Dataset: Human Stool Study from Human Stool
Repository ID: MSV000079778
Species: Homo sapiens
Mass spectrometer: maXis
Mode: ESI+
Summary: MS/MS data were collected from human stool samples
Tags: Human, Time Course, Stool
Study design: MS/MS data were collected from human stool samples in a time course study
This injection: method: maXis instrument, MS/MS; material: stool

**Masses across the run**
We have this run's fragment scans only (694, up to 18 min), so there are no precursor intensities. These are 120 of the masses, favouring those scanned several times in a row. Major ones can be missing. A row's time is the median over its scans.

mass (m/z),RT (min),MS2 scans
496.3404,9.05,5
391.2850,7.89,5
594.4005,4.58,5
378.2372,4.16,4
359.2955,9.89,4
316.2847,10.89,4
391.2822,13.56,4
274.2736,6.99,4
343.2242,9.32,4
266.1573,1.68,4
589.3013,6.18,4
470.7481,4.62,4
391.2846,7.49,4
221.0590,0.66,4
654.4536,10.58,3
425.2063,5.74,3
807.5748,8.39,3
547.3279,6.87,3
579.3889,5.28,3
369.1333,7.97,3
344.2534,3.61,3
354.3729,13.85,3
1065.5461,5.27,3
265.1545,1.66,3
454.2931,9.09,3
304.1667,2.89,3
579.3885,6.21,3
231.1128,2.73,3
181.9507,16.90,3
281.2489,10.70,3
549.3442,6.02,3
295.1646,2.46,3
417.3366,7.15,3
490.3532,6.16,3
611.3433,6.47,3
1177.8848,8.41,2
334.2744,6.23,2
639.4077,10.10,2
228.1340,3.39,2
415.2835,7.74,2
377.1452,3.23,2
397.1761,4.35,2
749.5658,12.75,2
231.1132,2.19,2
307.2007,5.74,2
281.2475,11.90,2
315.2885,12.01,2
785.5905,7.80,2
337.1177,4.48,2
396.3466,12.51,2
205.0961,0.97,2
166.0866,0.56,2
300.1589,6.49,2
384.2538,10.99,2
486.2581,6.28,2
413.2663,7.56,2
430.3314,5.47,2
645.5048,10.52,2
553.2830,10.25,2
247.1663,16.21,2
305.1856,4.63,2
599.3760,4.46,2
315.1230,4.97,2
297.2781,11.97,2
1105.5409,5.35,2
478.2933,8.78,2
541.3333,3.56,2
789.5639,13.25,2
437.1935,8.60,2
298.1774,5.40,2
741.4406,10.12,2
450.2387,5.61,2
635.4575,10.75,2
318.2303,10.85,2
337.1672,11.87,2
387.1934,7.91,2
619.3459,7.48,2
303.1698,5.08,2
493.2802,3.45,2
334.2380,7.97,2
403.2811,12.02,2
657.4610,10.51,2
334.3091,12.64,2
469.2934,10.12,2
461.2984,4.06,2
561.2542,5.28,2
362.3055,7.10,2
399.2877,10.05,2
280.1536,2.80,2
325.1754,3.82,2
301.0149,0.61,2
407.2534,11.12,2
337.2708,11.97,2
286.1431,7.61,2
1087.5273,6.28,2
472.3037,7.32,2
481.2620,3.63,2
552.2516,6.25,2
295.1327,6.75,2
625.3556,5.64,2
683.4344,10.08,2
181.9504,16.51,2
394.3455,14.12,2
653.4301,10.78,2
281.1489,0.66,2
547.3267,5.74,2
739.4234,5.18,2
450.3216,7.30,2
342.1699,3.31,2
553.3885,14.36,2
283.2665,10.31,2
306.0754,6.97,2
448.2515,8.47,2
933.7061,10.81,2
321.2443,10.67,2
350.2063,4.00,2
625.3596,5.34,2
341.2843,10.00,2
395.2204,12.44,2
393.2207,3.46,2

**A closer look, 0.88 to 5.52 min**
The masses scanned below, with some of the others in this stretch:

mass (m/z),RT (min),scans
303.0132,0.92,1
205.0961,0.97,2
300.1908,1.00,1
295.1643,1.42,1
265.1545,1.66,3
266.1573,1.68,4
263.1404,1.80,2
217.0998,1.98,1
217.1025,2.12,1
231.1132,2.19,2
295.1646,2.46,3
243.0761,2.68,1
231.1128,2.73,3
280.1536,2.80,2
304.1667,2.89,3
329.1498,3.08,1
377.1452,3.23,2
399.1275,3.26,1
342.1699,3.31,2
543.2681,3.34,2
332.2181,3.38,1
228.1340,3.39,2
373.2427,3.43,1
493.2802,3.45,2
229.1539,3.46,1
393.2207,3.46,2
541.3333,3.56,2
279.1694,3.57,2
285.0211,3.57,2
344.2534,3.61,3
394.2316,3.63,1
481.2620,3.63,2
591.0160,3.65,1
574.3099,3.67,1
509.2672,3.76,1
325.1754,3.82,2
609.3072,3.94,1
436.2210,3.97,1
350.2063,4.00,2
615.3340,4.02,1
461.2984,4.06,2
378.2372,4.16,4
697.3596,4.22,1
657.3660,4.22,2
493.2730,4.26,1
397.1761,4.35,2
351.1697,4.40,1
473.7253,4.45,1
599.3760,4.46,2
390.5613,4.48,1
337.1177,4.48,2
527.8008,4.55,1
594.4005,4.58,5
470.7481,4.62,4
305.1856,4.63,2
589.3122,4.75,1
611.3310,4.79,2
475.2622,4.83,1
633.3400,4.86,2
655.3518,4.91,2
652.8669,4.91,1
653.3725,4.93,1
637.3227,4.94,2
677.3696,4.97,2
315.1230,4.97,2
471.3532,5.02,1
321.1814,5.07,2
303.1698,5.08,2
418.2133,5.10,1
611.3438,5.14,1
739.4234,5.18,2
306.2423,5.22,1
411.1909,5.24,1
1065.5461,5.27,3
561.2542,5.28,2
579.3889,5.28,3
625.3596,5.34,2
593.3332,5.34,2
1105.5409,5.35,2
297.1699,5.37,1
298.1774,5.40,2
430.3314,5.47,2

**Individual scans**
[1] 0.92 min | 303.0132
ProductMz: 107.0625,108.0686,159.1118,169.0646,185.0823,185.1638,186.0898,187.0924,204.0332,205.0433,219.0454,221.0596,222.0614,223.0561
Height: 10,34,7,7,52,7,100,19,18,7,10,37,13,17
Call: Losses from the precursor: SO3 to 223.0561. Ranked ion formulas (unconfirmed): C10H12ClN4OS2+, score 0.15.

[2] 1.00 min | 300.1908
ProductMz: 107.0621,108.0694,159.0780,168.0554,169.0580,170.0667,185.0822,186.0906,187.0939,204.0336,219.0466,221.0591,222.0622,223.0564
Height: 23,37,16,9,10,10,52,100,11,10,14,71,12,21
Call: Not annotated.

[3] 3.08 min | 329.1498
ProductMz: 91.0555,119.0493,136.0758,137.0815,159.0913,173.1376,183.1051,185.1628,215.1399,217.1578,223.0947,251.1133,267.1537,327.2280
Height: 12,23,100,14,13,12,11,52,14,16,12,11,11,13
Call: Likely formula C18H20N2O4 ([M+H]+, ion C18H21N2O4+).

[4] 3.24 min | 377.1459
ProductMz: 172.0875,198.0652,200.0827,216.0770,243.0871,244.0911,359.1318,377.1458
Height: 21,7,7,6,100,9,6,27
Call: [M+H]+ of C17H20N4O6. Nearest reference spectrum Riboflavin, Cc1cc2nc3c(=O)[nH]c(=O)nc-3n(CC(O)C(O)C(O)CO)c2cc1C; the fit is partial, so an isomer is as likely.
Annotated peaks: 377.1458 = C17H21N4O6+ precursor | 200.0827 = C11H10N3O+ | 172.0875 = C10H10N3+

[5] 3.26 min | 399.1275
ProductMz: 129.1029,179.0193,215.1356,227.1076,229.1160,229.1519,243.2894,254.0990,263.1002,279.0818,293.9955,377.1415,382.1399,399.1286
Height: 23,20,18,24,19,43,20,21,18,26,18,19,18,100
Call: Elutes with scan 4, and the two masses fit one molecule, C17H20N4O6, as [M+H]+ there and [M+Na]+ here. That would make the ion C17H20N4NaO6+.

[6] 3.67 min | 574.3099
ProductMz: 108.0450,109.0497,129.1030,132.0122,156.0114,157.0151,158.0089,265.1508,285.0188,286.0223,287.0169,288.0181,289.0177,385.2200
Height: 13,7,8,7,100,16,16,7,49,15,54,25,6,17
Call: Small ions: 129.1030 C6H13N2O+, 109.0497 C3H9O4+, 108.0450 C6H6NO+.

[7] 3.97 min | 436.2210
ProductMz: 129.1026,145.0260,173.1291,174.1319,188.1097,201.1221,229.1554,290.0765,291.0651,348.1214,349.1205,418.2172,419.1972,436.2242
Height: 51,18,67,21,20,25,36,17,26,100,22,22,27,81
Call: Small ions: 129.1026 C6H13N2O+.

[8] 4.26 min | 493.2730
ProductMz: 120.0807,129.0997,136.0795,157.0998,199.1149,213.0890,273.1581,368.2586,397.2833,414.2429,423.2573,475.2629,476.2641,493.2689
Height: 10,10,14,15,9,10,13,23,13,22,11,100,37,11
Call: Losses from the precursor: H2O to 475.2629. Small ions: 120.0807 C8H10N+.

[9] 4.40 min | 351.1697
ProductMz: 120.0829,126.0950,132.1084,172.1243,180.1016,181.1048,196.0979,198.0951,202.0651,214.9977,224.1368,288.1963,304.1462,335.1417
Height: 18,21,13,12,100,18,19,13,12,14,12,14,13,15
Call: Ranked ion formulas (unconfirmed): C13H27N4O5S+, score 0.40.

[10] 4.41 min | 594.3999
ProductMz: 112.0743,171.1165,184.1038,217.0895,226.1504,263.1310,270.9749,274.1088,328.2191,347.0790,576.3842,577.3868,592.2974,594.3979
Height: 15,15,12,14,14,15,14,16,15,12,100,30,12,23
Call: Ion formula probably C33H56NO8+.

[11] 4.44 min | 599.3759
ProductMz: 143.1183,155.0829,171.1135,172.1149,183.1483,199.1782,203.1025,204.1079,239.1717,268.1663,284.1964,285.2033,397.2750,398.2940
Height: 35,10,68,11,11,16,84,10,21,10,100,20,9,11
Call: Ion formula probably C28H51N6O8+. (p = 0.52).
Annotated peaks: 398.2940 = C25H38N2O2+• | 285.2033 = C12H25N6O2+ | 284.1964 = C14H26N3O3+ | 268.1663 = C13H22N3O3+ | 239.1717 = C8H23N4O4+ | 203.1025 = C8H15N2O4+ | 171.1135 = C8H15N2O2+ | 143.1183 = C7H15N2O+

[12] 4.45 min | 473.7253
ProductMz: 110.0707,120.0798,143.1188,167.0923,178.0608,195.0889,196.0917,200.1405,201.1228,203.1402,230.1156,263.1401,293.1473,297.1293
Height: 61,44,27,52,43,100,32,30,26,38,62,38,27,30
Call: Small ions: 143.1188 C7H15N2O+.

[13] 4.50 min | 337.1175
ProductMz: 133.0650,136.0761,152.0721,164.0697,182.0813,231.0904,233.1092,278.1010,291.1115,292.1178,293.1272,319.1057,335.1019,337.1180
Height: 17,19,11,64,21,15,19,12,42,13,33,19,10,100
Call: Ion formula C19H17N2O4+; adduct and structure open. A better scan would help confirm this.

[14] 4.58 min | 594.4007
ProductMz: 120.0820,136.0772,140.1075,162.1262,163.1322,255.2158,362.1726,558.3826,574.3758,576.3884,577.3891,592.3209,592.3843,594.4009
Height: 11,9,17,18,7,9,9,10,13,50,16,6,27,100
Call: Ion formula probably C33H56NO8+. (p = 0.83).
Annotated peaks: 594.4009 = C33H56NO8+ precursor | 576.3884 = C33H54NO7+ | 558.3826 = C33H52NO6+ | 362.1726 = C20H26O6+• | 140.1075 = C8H14NO+ | 120.0820 = C8H10N+

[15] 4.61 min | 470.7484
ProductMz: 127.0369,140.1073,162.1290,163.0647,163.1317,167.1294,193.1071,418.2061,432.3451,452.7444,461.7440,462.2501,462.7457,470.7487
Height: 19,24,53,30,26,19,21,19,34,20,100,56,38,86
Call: Small ions: 167.1294 C8H15N4+, 140.1073 C8H14NO+.

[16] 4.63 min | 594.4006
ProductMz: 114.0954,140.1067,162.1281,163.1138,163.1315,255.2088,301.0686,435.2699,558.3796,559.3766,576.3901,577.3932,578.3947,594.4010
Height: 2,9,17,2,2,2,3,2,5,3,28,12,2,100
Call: Ion formula probably C33H56NO8+. A better scan would help confirm this. (p = 0.75).
Annotated peaks: 594.4010 = C33H56NO8+ precursor | 576.3901 = C33H54NO7+ | 558.3796 = C33H52NO6+ | 162.1281 = C11H16N+ | 140.1067 = C8H14NO+

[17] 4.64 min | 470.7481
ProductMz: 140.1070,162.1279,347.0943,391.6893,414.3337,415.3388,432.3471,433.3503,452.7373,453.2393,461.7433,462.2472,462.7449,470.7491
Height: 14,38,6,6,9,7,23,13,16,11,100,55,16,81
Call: Losses from the precursor: H2O to 452.7373. Small ions: 162.1279 C11H16N+.

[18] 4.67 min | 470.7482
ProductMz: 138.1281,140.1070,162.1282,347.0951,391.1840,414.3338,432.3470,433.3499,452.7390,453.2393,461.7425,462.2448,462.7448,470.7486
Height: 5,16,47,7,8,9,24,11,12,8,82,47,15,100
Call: Losses from the precursor: H2O to 452.7390. Small ions: 162.1282 C11H16N+, 138.1281 C9H16N+.

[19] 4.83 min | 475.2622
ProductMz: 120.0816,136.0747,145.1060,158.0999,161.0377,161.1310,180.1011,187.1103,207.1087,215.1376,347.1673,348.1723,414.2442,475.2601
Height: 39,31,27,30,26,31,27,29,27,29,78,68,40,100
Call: Small ions: 120.0816 C8H10N+.

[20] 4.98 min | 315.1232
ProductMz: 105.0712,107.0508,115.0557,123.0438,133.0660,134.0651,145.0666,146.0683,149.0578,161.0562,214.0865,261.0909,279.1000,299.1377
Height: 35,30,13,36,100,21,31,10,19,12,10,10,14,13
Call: Ion formula probably C18H19O5+. A better scan would help confirm this.

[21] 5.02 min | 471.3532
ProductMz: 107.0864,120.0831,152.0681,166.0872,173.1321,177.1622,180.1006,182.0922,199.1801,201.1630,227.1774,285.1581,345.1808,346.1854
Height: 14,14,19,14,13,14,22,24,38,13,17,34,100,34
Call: Small ions: 173.1321 C13H17+, 166.0872 C9H12NO2+, 107.0864 C8H11+.

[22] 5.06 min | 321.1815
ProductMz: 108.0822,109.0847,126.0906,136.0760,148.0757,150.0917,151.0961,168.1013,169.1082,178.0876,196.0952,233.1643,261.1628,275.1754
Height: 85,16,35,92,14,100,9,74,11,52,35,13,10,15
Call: Likely formula C17H24N2O4 ([M+H]+, ion C17H25N2O4+). A better scan would help confirm this. (p = 0.83).
Annotated peaks: 275.1754 = C16H23N2O2+ | 233.1643 = C14H21N2O+ | 168.1013 = C9H14NO2+ | 150.0917 = C9H12NO+ | 148.0757 = C9H10NO+ | 136.0760 = C8H10NO+ | 126.0906 = C7H12NO+

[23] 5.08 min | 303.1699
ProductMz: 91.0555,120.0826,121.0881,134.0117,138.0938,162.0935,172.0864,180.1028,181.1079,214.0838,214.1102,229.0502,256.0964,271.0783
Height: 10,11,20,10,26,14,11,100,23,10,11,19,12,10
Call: Ion formula probably C17H23N2O3+. (p = 0.66).
Annotated peaks: 214.1102 = C13H14N2O+• | 180.1028 = C10H14NO2+ | 121.0881 = C8H11N+•

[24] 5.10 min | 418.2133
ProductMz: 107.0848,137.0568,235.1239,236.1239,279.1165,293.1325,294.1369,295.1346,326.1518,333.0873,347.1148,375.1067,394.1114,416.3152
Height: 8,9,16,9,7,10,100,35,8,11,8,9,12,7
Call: Ion formula probably C25H28N3O3+. (p = 0.66).
Annotated peaks: 326.1518 = C18H20N3O3+ | 295.1346 = C19H19O3+ | 294.1369 = C18H18N2O2+• | 293.1325 = C23H17+ | 279.1165 = C22H15+ | 235.1239 = C16H15N2+ | 107.0848 = C8H11+

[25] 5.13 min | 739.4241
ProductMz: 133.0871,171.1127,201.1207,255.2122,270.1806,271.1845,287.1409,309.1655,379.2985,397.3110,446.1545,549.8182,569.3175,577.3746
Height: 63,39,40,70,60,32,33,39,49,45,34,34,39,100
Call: Losses from the precursor: C6H10O5 to 577.3746.

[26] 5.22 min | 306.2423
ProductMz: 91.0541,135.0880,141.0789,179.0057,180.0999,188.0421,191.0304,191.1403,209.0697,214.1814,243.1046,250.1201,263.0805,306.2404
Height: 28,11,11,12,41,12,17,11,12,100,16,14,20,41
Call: Ion formula probably C19H32NO2+. Much of the strong signal is not assigned to this ion.

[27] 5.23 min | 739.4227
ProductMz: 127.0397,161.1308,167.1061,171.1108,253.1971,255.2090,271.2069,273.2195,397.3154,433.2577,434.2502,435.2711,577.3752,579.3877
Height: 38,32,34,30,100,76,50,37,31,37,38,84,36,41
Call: Small ions: 127.0397 C6H7O3+.

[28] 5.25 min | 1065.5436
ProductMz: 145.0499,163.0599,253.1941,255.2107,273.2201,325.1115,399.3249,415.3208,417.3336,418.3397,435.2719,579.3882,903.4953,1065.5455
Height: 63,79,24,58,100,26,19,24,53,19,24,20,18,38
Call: Ion formula C51H85O23+; adduct and structure open.

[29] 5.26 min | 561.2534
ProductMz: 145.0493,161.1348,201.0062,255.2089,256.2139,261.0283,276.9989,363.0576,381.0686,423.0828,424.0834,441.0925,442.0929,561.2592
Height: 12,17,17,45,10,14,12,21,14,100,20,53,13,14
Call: Not annotated.

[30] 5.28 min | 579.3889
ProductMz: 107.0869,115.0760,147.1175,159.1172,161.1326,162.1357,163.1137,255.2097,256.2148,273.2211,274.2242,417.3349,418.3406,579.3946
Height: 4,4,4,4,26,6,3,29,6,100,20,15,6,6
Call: Likely Timosaponin a1, CC1CCC2(OC1)OC1CC3C4CCC5CC(OC6OC(CO)C(O)C(O)C6O)CCC5(C)C4CCC3(C)C1C2C or a close isomer (C33H54O8, [M+H]+). (p = 0.71).
Structure candidates, most likely first: Timosaponin a1, CC1CCC2(OC1)OC1CC3C4CCC5CC(OC6OC(CO)C(O)C(O)C6O)CCC5(C)C4CCC3(C)C1C2C as [M+H]+: 0.12 | Asparagoside B, CC(CCC1(O)OC2CC3C4CCC5CC(O)CCC5(C)C4CCC3(C)C2C1C)COC1OC(CO)C(O)C(O)C1O as [M+H-H2O]+: 0.07 | none of these: 0.81
Annotated peaks: 579.3946 = C33H55O8+ precursor | 273.2211 = C19H29O+ | 161.1326 = C12H17+ | 115.0760 = C6H11O2+

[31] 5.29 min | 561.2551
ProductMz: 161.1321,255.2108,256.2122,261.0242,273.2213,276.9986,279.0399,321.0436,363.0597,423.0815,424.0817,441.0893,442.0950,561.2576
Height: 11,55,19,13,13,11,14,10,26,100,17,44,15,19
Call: Small ions: 161.1321 C12H17+.

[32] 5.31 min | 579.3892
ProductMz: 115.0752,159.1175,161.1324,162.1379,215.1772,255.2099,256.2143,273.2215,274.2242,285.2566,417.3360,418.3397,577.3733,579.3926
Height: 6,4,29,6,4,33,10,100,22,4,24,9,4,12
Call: Ion formula probably C33H55O8+. This spectrum alone may not be enough to confirm it. (p = 0.64).
Structure candidates for C33H54O8 [M+H]+, most likely first: Timosaponin a1, CC1CCC2(OC1)OC1CC3C4CCC5CC(OC6OC(CO)C(O)C(O)C6O)CCC5(C)C4CCC3(C)C1C2C: 0.13 | none of these: 0.87
Annotated peaks: 579.3926 = C33H55O8+ precursor | 417.3360 = C27H45O3+ | 273.2215 = C19H29O+ | 161.1324 = C12H17+ | 159.1175 = C12H15+ | 115.0752 = C6H11O2+

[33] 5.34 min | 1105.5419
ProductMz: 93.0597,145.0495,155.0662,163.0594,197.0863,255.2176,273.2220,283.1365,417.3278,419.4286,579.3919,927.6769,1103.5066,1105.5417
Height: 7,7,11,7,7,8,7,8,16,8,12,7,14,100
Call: Ion formula probably C53H85O24+. A better scan would help confirm this.

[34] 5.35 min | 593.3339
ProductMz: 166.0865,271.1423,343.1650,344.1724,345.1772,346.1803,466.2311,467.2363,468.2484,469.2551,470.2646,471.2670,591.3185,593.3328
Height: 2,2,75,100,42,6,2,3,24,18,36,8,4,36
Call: Likely formula C33H44N4O6 ([M+H]+, ion C33H45N4O6+). (p = 0.88). Likely class: Tetrapyrroles and derivatives.
Structure candidates for C33H44N4O6 [M+H]+, most likely first: CCC1=C(C)C(=O)NC1CC1=NC(=Cc2[nH]c(CC3NC(=O)C(CC)C3C)c(C)c2CCC(=O)O)C(CCC(=O)O)=C1C (in silico): 0.12 | CCC=C(C)C(Cc1[nH]c(C=C2N=C(CC3NC(=O)C(C)=C3CC)C(C)=C2CCC(=O)O)c(CCC(=O)O)c1C)NC=O: 0.04 | none of these: 0.84
Annotated peaks: 593.3328 = C33H45N4O6+ precursor | 470.2646 = C26H36N3O5+ | 468.2484 = C26H34N3O5+ | 344.1724 = C19H24N2O4+• | 343.1650 = C19H23N2O4+

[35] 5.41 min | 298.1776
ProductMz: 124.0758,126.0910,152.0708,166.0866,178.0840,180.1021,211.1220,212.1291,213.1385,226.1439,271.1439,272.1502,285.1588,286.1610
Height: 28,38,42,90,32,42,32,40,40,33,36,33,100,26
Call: Small ions: 152.0708 C8H10NO2+, 124.0758 C7H10NO+.

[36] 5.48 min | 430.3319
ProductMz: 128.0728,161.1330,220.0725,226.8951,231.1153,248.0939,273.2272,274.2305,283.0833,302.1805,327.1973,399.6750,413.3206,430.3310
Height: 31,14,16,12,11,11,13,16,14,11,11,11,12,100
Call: Ion formula probably C27H44NO3+. Much of the strong signal is not assigned to this ion.

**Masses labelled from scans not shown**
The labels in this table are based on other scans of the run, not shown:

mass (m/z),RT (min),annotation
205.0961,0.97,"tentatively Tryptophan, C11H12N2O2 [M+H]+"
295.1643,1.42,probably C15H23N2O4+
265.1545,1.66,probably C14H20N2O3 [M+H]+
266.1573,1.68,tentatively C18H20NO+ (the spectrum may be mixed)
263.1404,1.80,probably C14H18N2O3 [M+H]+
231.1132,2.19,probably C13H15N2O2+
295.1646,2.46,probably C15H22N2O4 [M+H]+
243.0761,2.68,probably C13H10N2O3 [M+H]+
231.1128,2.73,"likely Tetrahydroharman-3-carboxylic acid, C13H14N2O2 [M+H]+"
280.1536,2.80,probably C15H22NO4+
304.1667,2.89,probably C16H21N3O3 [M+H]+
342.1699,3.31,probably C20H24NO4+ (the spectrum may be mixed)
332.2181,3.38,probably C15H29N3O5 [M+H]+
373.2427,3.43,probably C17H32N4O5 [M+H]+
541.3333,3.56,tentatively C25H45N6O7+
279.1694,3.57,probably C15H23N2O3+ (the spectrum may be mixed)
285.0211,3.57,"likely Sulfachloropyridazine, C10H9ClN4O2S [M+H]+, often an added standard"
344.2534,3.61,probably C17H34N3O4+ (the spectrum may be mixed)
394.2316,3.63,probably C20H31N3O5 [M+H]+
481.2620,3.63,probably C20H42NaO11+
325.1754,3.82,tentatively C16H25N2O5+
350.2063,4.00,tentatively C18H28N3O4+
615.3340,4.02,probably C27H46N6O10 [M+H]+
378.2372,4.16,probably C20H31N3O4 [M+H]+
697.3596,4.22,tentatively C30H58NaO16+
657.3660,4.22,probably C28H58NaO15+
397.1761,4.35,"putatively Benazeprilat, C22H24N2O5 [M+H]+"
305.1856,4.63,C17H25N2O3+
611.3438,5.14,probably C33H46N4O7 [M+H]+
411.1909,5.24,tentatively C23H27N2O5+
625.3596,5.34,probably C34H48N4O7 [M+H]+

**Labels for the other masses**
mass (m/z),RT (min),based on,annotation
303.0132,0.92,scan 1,unknown
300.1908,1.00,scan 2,unknown
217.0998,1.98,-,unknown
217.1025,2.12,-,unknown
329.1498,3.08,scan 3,probably C18H20N2O4 [M+H]+
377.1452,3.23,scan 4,"tentatively Riboflavin or an isomer, C17H20N4O6 [M+H]+"
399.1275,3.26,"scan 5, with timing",probably [M+Na]+ of the molecule that gives 377.1452 (tentatively Riboflavin or an isomer)
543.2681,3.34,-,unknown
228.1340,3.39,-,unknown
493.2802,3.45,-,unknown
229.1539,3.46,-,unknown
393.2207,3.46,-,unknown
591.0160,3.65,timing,"probably [2M+Na]+ of the molecule that gives 285.0211 (likely Sulfachloropyridazine), often an added standard"
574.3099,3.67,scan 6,unknown
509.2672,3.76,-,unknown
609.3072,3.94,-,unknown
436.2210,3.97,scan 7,unknown
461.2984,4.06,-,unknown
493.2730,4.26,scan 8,unknown
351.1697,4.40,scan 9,unknown
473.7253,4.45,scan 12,unknown
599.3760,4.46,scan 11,tentatively C28H51N6O8+
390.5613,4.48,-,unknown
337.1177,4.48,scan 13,probably C19H17N2O4+
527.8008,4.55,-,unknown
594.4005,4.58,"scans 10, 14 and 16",tentatively C33H56NO8+
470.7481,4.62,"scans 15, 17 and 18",unknown
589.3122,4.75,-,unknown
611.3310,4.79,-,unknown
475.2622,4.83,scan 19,unknown
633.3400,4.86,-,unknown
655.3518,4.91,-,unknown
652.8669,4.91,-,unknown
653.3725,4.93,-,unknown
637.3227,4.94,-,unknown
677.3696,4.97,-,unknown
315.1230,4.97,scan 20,tentatively C18H19O5+
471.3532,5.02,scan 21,unknown
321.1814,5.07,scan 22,probably C17H24N2O4 [M+H]+
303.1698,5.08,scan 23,tentatively C17H23N2O3+
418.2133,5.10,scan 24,tentatively C25H28N3O3+
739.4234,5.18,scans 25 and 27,unknown
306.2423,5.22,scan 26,tentatively C19H32NO2+ (the spectrum may be mixed)
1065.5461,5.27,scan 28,probably C51H85O23+
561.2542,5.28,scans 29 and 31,unknown
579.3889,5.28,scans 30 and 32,"likely Timosaponin a1 or an isomer, C33H54O8 [M+H]+"
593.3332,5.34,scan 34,probably C33H44N4O6 [M+H]+
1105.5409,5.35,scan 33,tentatively C53H85O24+
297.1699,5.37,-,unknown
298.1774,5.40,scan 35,unknown
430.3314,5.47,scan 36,tentatively C27H44NO3+ (the spectrum may be mixed)

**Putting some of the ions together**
- At 3.23 min, 2 masses probably come from one molecule, tentatively Riboflavin or an isomer (C17H20N4O6): 377.1452 [M+H]+ and 399.1275 [M+Na]+.
- At 3.57 min, 2 masses probably come from one molecule, likely Sulfachloropyridazine (C10H9ClN4O2S), often an added standard: 285.0211 [M+H]+ and 591.0160 [2M+Na]+.